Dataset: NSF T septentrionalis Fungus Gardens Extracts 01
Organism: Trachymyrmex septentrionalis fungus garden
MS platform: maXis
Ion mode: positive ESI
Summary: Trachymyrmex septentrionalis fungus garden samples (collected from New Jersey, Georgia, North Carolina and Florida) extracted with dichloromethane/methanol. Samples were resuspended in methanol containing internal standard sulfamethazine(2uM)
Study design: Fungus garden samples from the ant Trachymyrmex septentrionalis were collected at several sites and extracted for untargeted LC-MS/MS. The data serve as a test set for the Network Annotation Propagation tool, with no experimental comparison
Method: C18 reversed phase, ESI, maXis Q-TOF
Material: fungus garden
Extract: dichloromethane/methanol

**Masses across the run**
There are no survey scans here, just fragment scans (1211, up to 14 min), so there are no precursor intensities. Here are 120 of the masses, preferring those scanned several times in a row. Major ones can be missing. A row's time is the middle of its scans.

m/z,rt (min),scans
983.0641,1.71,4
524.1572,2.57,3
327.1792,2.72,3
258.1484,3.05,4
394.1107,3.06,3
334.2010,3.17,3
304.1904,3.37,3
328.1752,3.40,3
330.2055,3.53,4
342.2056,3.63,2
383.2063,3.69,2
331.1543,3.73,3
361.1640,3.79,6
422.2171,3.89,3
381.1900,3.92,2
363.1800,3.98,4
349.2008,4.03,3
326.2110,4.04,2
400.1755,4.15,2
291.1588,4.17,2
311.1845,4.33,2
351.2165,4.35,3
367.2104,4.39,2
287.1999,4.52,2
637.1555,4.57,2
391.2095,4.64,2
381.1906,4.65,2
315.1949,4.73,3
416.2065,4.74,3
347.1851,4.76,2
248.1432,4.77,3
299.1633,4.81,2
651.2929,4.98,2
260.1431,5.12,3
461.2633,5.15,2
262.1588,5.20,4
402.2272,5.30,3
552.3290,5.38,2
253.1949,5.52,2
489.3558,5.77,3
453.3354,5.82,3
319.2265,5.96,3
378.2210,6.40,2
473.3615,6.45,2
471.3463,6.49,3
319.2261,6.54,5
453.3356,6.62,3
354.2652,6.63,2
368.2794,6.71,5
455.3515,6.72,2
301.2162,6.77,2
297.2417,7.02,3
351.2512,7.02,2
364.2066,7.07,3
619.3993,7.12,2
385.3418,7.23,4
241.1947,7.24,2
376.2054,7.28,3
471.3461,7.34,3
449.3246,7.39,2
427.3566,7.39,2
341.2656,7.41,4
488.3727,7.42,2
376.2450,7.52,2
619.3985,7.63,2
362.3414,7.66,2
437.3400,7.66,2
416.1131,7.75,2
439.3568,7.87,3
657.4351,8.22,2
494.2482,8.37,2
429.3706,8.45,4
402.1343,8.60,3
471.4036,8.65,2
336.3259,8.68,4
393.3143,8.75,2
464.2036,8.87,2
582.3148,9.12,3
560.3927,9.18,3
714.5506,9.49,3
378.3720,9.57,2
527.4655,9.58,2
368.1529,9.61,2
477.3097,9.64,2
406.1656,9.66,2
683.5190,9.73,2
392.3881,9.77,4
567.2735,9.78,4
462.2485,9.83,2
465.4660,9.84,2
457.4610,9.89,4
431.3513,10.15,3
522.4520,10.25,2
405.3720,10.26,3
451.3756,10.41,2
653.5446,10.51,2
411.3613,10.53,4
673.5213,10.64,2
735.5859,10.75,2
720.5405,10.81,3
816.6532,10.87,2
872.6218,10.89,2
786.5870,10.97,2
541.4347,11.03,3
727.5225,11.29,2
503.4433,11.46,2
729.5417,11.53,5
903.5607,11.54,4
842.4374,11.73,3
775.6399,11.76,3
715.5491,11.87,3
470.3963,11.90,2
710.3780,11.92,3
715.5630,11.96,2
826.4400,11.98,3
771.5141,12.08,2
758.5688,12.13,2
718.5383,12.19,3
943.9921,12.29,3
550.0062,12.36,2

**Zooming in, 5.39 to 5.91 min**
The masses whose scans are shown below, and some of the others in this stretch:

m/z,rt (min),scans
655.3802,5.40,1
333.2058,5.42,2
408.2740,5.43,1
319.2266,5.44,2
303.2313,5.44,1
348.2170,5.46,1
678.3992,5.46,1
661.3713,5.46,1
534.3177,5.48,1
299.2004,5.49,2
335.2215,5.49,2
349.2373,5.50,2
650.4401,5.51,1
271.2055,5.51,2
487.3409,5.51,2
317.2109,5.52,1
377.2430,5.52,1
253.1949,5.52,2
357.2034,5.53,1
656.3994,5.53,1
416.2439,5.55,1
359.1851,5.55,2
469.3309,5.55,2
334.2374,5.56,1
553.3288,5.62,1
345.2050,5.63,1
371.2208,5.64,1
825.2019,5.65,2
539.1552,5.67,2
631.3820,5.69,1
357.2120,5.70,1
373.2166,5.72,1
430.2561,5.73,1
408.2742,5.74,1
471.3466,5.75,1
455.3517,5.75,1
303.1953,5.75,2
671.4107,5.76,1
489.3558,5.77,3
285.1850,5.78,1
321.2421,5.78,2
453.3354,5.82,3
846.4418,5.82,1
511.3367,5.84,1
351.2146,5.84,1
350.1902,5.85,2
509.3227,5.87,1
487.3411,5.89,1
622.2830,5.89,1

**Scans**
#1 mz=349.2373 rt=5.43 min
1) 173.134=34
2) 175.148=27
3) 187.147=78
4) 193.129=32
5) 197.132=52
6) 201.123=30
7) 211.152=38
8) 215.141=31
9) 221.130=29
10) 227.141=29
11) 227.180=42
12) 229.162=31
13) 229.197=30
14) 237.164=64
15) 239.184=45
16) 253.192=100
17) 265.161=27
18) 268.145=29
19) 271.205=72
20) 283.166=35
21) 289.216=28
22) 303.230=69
Ion formula C21H33O4+; adduct and structure open. Much of the strong signal is not assigned to this ion.

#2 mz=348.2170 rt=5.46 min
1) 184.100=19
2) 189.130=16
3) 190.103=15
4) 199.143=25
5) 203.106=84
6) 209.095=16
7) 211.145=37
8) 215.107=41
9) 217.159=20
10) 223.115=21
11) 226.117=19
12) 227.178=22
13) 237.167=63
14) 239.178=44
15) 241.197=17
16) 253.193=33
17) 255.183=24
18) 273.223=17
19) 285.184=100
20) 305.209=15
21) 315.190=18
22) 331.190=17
Ion formula C20H30NO4+; adduct and structure open.

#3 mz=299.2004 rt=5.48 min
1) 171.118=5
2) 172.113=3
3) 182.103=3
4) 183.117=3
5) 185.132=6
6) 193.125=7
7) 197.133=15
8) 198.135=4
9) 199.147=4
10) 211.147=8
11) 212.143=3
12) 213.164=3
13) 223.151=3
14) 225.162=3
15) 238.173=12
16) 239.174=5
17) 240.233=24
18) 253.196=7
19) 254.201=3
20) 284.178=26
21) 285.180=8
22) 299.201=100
Ion formula C20H27O2+; adduct and structure open. A better scan would help confirm this.

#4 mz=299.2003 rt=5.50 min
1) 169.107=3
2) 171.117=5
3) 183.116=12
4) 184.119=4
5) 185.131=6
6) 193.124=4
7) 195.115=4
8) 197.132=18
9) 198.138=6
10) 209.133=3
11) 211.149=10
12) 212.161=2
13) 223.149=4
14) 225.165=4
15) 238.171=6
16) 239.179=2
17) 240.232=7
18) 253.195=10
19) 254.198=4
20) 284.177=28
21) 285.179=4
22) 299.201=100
Ion formula C20H27O2+; adduct and structure open.
Annotated peaks: 299.201 = C20H27O2+ precursor | 284.177 = C19H24O2+• | 253.195 = C19H25+ (CH2O2 lost) | 239.179 = C18H23+ (C2H4O2 lost) | 238.171 = C18H22+• | 223.149 = C17H19+ (C3H8O2 lost) | 211.149 = C16H19+ (C4H8O2 lost) | 209.133 = C16H17+ (C4H10O2 lost) | 197.132 = C15H17+ | 183.116 = C14H15+ | 171.117 = C13H15+

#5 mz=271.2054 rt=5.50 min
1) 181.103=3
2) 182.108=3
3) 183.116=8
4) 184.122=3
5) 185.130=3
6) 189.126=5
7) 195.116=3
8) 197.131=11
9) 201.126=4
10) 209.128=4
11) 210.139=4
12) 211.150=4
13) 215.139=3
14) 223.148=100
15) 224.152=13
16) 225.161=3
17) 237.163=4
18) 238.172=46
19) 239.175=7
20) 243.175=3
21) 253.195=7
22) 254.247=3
Ion formula C19H27O+; adduct and structure open. May be an in-source fragment.
Annotated peaks: 253.195 = C19H25+ (H2O lost) | 238.172 = C18H22+• | 223.148 = C17H19+ | 183.116 = C14H15+ (C5H12O lost)

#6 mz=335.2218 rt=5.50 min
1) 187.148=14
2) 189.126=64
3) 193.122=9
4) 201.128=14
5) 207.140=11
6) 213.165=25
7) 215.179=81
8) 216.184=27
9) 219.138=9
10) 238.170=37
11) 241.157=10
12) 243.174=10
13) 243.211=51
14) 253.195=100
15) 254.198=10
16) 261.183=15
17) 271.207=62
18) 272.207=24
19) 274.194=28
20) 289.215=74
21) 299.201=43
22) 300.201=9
C20H31O4+; most likely C20H30O4 as [M+H]+. No structure assigned.
Annotated peaks: 299.201 = C20H27O2+ (2 H2O lost) | 289.215 = C19H29O2+ (CH2O2 lost) | 274.194 = C18H26O2+• | 253.195 = C19H25+ | 243.211 = C18H27+ (C2H4O4 lost) | 243.174 = C17H23O+ (C3H8O3 lost) | 241.157 = C17H21O+ | 219.138 = C14H19O2+ | 215.179 = C16H23+ | 201.128 = C14H17O+ | 193.122 = C12H17O2+ | 189.126 = C13H17O+ | 187.148 = C14H19+

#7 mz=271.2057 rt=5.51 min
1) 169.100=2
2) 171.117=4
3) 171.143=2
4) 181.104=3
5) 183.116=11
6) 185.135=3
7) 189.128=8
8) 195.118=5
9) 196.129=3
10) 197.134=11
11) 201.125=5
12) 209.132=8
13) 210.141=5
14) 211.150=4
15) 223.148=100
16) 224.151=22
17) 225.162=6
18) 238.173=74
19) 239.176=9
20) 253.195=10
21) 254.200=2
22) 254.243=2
Tentative composition C19H27O+. May be an in-source fragment.
Annotated peaks: 253.195 = C19H25+ (H2O lost) | 223.148 = C17H19+ | 209.132 = C16H17+ | 189.128 = C13H17O+ (C6H10 lost) | 183.116 = C14H15+ (C5H12O lost)

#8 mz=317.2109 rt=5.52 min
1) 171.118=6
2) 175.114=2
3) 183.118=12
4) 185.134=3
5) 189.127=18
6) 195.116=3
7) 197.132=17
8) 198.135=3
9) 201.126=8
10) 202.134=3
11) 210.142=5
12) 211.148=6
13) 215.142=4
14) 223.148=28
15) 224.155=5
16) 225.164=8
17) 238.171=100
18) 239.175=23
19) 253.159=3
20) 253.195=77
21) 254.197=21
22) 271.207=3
Comes out with scan 6, and together they fit one molecule, C20H30O4, as [M+H]+ there and [M+H-H2O]+ here. So this ion is probably C20H29O3+.
Annotated peaks: 253.195 = C19H25+ (CH2O2 + H2O lost) | 238.171 = C18H22+• | 225.164 = C17H21+ (C3H8O3 lost) | 223.148 = C17H19+ | 215.142 = C15H19O+ | 211.148 = C16H19+ | 197.132 = C15H17+ | 189.127 = C13H17O+
Structure candidates for C20H28O3 [M+H]+, most likely first: 0.24 CC(C)(O)c1ccc2c(c1)CCC1C(C)(C(=O)O)CCCC21C | 0.04 Majusanic acid E, CC(CO)c1ccc2c(c1)CCC1C(C)(C(=O)O)CCCC21C | 0.04 CC(C)c1ccc2c(c1)C(O)CC1C(C)(C(=O)O)CCCC21C | 0.68 something else

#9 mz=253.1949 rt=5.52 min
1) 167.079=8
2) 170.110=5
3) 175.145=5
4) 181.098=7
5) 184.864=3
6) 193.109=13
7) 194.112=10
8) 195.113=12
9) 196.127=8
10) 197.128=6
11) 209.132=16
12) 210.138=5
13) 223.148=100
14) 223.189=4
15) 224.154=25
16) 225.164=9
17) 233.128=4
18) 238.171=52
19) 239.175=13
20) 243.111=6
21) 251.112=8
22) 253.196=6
Tentative composition C19H25+.
Annotated peaks: 253.196 = C19H25+ precursor | 238.171 = C18H22+• | 225.164 = C17H21+ (C2H4 lost) | 223.148 = C17H19+ (C2H6 lost) | 209.132 = C16H17+ (C3H8 lost)

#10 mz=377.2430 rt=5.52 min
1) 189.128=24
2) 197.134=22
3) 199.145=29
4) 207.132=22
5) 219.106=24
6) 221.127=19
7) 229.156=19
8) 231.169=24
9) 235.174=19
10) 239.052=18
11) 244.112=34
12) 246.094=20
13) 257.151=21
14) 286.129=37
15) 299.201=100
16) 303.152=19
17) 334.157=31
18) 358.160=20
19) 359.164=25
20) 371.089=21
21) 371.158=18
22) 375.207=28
Tentative composition C21H33N2O4+.

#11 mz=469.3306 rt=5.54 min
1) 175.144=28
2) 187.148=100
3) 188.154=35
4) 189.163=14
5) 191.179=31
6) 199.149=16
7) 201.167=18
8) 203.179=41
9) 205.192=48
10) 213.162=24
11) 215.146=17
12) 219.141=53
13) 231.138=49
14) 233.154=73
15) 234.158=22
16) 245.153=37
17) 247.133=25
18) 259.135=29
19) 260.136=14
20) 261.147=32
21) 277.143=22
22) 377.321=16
Ion formula C30H45O4+; adduct and structure open.
Annotated peaks: 377.321 = C28H41+ (C2H4O4 lost) | 277.143 = C16H21O4+ | 261.147 = C16H21O3+ | 247.133 = C15H19O3+ | 245.153 = C16H21O2+ | 233.154 = C15H21O2+ | 231.138 = C15H19O2+ | 203.179 = C15H23+ | 191.179 = C14H23+ | 189.163 = C14H21+ | 187.148 = C14H19+

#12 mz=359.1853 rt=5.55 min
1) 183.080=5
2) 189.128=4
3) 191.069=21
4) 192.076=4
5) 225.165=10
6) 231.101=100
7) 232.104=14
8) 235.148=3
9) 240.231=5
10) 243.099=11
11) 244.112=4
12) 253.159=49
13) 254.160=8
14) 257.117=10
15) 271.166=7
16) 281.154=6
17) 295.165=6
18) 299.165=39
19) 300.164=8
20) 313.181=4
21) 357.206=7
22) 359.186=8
C21H27O5+; most likely C21H26O5 as [M+H]+. No structure assigned. Class: Prenol lipids.
Annotated peaks: 359.186 = C21H27O5+ precursor | 313.181 = C20H25O3+ (CH2O2 lost) | 299.165 = C19H23O3+ (C2H4O2 lost) | 281.154 = C19H21O2+ (C2H6O3 lost) | 257.117 = C16H17O3+ | 253.159 = C18H21O+ | 231.101 = C14H15O3+ | 183.080 = C13H11O+
Structure candidates for C21H26O5 [M+H]+, most likely first: 0.08 COC(=O)C1(C)CCCC2(C)c3ccc(C(C)C(=O)O)cc3C(=O)CC12 (in silico) | 0.03 COC(=O)C1(C)CCCC2(C)c3cc(OC)cc4c3C(CC12)OC(=O)C4 | 0.03 COC(=O)C(C)c1ccc2c(c1)C(=O)CC1C(C)(C(=O)O)CCCC21C (in silico) | 0.86 something else

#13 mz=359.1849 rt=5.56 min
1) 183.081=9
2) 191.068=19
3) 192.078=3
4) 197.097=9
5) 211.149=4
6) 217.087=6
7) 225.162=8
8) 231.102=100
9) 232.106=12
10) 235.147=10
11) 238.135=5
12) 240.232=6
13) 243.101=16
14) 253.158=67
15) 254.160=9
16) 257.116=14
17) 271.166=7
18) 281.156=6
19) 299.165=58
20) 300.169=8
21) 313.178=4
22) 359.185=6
C21H27O5+; most likely C21H26O5 as [M+H]+. No structure assigned. Class: Prenol lipids.
Annotated peaks: 359.185 = C21H27O5+ precursor | 299.165 = C19H23O3+ (C2H4O2 lost) | 257.116 = C16H17O3+ | 253.158 = C18H21O+ | 243.101 = C15H15O3+ | 231.102 = C14H15O3+ | 211.149 = C16H19+ | 197.097 = C14H13O+ | 183.081 = C13H11O+
Structure candidates for C21H26O5 [M+H]+, most likely first: 0.08 COC(=O)C1(C)CCCC2(C)c3ccc(C(C)C(=O)O)cc3C(=O)CC12 (in silico) | 0.03 COC(=O)C1(C)CCCC2(C)c3cc(OC)cc4c3C(CC12)OC(=O)C4 | 0.03 COC(=O)C(C)c1ccc2c(c1)C(=O)CC1C(C)(C(=O)O)CCCC21C (in silico) | 0.86 something else

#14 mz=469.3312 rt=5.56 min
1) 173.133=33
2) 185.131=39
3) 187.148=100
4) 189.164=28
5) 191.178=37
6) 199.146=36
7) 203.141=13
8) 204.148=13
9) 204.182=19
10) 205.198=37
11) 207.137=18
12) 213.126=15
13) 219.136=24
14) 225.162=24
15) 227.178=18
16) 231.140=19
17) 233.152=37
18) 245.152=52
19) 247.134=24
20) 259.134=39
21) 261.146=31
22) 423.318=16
Tentative composition C30H45O4+. A better scan would help confirm this.

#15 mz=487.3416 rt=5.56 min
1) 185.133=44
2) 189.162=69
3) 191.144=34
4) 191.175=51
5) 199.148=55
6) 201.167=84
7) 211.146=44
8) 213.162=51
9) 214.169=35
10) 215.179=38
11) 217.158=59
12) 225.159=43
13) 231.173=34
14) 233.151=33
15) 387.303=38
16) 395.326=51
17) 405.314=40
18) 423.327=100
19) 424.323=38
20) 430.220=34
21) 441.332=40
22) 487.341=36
Ion formula C30H47O5+; adduct and structure open.

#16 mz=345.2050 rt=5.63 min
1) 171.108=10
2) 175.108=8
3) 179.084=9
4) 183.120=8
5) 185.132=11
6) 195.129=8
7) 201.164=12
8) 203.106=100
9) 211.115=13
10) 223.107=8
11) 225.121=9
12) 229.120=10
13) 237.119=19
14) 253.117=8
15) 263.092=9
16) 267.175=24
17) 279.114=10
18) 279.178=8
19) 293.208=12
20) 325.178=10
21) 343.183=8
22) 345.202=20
Ion formula C21H29O4+; adduct and structure open.
Annotated peaks: 345.202 = C21H29O4+ precursor | 267.175 = C19H23O+ (C2H6O3 lost) | 203.106 = C13H15O2+ | 201.164 = C15H21+ | 185.132 = C14H17+

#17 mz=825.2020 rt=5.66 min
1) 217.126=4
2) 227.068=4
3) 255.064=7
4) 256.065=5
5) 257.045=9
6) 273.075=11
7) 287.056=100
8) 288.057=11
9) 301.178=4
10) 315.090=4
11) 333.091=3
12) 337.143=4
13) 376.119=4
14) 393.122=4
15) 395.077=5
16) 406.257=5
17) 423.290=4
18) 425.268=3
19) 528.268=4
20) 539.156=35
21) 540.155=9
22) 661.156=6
[M+H]+ of C43H36O17; a weak lead is CC(=O)OC1C(COC(=O)C=Cc2ccc(O)cc2)OC(Oc2c(-c3ccc(O)cc3)oc3cc(O)cc(O)c3c2=O)C(OC(=O)C=Cc2ccc(O)cc2)C1OC(C)=O or something close to it. Class: Flavonoids.
Annotated peaks: 661.156 = C34H29O14+ | 539.156 = C28H27O11+ | 395.077 = C21H15O8+ | 315.090 = C10H19O11+ | 287.056 = C15H11O6+ | 273.075 = C15H13O5+ | 257.045 = C14H9O5+ | 255.064 = C15H11O4+
Structure candidates for C43H36O17 [M+H]+, most likely first: 0.27 CC(=O)OC1C(COC(=O)C=Cc2ccc(O)cc2)OC(Oc2c(-c3ccc(O)cc3)oc3cc(O)cc(O)c3c2=O)C(OC(=O)C=Cc2ccc(O)cc2)C1OC(C)=O | 0.15 CC(=O)OCC1OC(Oc2c(-c3ccc(O)cc3)oc3cc(O)cc(O)c3c2=O)C(OC(=O)C=Cc2ccc(O)cc2)C(OC(C)=O)C1OC(=O)C=Cc1ccc(O)cc1 | 0.10 CC(=O)OC1C(Oc2c(-c3ccc(O)cc3)oc3cc(O)cc(O)c3c2=O)OC(COC(=O)C=Cc2ccc(O)cc2)C(OC(=O)C=Cc2ccc(O)cc2)C1OC(C)=O | 0.48 something else

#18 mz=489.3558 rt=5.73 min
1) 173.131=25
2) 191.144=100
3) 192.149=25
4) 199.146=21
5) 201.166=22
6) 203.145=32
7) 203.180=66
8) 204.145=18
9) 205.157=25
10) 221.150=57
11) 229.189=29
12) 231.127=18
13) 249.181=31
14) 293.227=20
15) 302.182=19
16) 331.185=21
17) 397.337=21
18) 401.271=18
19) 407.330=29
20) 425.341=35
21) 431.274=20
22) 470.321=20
Ion formula C30H49O5+; adduct and structure open. A better scan would help confirm this. Much of the strong signal is not assigned to this ion.

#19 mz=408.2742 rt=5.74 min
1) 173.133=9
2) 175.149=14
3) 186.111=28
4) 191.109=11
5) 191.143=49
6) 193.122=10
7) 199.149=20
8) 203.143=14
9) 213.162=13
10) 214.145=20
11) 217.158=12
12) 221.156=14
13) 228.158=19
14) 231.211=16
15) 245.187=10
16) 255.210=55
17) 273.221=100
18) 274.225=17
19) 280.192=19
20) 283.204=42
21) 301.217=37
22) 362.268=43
Ion formula C23H38NO5+; adduct and structure open.
Annotated peaks: 362.268 = C22H36NO3+ (CH2O2 lost) | 301.217 = C20H29O2+ | 273.221 = C19H29O+ | 255.210 = C19H27+ | 231.211 = C17H27+ | 228.158 = C12H22NO3+ | 217.158 = C15H21O+ | 203.143 = C14H19O+ | 199.149 = C15H19+ | 193.122 = C12H17O2+ | 191.143 = C13H19O+ | 173.133 = C13H17+

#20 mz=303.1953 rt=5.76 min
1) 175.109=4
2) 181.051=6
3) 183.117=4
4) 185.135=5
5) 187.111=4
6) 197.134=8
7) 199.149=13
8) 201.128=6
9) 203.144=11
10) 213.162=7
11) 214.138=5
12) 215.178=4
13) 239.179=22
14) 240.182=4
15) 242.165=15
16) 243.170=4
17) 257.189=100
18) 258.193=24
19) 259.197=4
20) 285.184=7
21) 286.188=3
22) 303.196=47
Ion formula C19H27O3+; adduct and structure open. A better scan would help confirm this.
Annotated peaks: 303.196 = C19H27O3+ precursor | 285.184 = C19H25O2+ (H2O lost) | 257.189 = C18H25O+ (CH2O2 lost) | 242.165 = C17H22O+• | 239.179 = C18H23+ (CH2O2 + H2O lost) | 201.128 = C14H17O+ | 187.111 = C13H15O+ | 183.117 = C14H15+

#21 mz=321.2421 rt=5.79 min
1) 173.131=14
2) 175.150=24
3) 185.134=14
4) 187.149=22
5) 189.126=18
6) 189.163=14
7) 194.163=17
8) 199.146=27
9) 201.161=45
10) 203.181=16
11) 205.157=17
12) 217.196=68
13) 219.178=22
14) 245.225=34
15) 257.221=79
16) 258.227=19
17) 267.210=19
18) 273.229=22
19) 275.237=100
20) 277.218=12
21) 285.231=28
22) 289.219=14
Ion formula C20H33O3+; adduct and structure open.

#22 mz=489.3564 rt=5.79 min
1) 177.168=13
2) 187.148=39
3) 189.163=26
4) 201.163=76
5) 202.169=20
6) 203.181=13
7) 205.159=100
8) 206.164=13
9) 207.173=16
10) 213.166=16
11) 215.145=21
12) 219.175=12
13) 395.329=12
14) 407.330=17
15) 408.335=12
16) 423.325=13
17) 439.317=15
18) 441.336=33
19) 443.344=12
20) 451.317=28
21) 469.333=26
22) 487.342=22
C30H49O5+; most likely C30H48O5 as [M+H]+. No structure assigned. Class: Prenol lipids.
Annotated peaks: 441.336 = C29H45O3+ (CH4O2 lost) | 423.325 = C29H43O2+ | 407.330 = C29H43O+ | 395.329 = C28H43O+ (C2H6O4 lost) | 219.175 = C15H23O+ | 205.159 = C14H21O+ | 201.163 = C15H21+ | 189.163 = C14H21+ | 187.148 = C14H19+
Structure candidates for C30H48O5 [M+H]+, most likely first: 0.12 euscaphic acid, CC1CCC2(C(=O)O)CCC3(C)C(=CCC4C5(C)CC(O)C(O)C(C)(C)C5CCC43C)C2C1(C)O | 0.03 Asiatic Acid, CC1CCC2(C(=O)O)CCC3(C)C(=CCC4C5(C)CC(O)C(O)C(C)(CO)C5CCC43C)C2C1C | 0.85 something else

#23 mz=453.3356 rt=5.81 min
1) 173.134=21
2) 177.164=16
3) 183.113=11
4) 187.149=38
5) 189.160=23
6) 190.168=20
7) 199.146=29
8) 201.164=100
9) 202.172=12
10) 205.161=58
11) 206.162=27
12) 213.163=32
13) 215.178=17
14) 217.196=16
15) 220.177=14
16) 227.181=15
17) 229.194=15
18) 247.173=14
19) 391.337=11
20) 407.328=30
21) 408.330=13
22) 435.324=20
Ion formula C30H45O3+; adduct and structure open.

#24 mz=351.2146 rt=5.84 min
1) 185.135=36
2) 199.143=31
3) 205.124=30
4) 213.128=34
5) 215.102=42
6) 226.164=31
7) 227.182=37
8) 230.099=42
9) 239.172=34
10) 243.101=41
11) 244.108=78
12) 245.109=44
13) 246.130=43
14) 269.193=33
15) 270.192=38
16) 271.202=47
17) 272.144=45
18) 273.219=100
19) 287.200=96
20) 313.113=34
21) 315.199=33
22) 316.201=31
Tentative composition C20H31O5+. The call may need more than this one scan.

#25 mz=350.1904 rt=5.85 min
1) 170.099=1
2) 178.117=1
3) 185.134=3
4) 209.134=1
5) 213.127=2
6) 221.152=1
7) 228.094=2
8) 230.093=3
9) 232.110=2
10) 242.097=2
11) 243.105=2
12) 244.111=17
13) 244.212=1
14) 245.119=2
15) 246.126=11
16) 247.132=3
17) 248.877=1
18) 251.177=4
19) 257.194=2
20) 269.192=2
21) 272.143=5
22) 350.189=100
Tentative composition C26H24N+.

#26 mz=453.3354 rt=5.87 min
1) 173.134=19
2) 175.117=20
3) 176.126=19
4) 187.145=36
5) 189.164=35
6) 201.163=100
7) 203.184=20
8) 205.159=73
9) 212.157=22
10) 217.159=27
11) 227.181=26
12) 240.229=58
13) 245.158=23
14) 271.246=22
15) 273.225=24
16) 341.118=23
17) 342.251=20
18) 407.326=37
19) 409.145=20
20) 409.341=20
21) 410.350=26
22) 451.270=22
Ion formula C30H45O3+; adduct and structure open. Much of the strong signal is not assigned to this ion.

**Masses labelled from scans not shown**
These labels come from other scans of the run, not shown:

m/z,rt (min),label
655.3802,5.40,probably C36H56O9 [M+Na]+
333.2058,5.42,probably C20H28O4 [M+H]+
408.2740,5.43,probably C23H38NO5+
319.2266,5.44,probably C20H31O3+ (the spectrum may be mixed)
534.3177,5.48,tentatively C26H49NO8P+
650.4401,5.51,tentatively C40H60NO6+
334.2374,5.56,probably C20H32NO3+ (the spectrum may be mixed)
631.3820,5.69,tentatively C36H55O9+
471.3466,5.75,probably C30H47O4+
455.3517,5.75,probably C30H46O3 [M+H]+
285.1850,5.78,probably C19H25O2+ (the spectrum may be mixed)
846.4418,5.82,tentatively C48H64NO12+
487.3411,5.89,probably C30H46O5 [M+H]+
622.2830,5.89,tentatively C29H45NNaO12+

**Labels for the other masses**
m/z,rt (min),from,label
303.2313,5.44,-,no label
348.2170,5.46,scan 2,probably C20H30NO4+
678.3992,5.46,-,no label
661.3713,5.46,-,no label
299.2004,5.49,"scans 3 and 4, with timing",probably [M+H-2H2O]+ of the molecule that gives 335.2215 (C20H30O4)
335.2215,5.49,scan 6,probably C20H30O4 [M+H]+
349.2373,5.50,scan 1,probably C21H33O4+ (the spectrum may be mixed)
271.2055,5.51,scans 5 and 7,probably C19H27O+
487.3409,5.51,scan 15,probably C30H47O5+
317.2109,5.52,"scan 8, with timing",probably [M+H-H2O]+ of the molecule that gives 335.2215 (C20H30O4)
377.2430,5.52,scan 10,tentatively C21H33N2O4+
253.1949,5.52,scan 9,tentatively C19H25+
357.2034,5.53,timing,probably [M+Na]+ of the molecule that gives 335.2215 (C20H30O4)
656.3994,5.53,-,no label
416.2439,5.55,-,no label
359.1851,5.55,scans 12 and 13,probably C21H26O5 [M+H]+
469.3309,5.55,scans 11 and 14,C30H45O4+
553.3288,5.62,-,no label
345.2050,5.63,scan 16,C21H29O4+
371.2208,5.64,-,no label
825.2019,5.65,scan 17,"tentatively CC(=O)OC1C(COC(=O)C=Cc2ccc(O)cc2)OC(Oc2c(-c3ccc(O)cc3)oc3cc(O)cc(O)c3c2=O)C(OC(=O)C=Cc2ccc(O)cc2)C1OC(C)=O or an isomer, C43H36O17 [M+H]+"
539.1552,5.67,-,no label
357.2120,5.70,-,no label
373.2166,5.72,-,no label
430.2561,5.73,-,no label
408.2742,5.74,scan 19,C23H38NO5+
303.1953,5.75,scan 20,probably C19H27O3+
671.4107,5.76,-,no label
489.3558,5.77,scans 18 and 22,probably C30H48O5 [M+H]+
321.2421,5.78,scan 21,probably C20H33O3+
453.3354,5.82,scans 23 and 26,probably C30H45O3+
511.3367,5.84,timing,probably [M+Na]+ of the molecule that gives 489.3558 (C30H48O5)
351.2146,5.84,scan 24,tentatively C20H31O5+
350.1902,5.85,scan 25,tentatively C26H24N+
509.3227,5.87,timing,probably [M+Na]+ of the molecule that gives 487.3411 (C30H46O5)

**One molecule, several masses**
- At 5.49 min, 4 masses probably come from one molecule, C20H30O4: 335.2215 [M+H]+, 357.2034 [M+Na]+, 317.2109 [M+H-H2O]+ and 299.2004 [M+H-2H2O]+.
- At 5.77 min, 2 masses probably come from one molecule, C30H48O5: 489.3558 [M+H]+ and 511.3367 [M+Na]+.
- At 5.89 min, 2 masses probably come from one molecule, C30H46O5: 487.3411 [M+H]+ and 509.3227 [M+Na]+.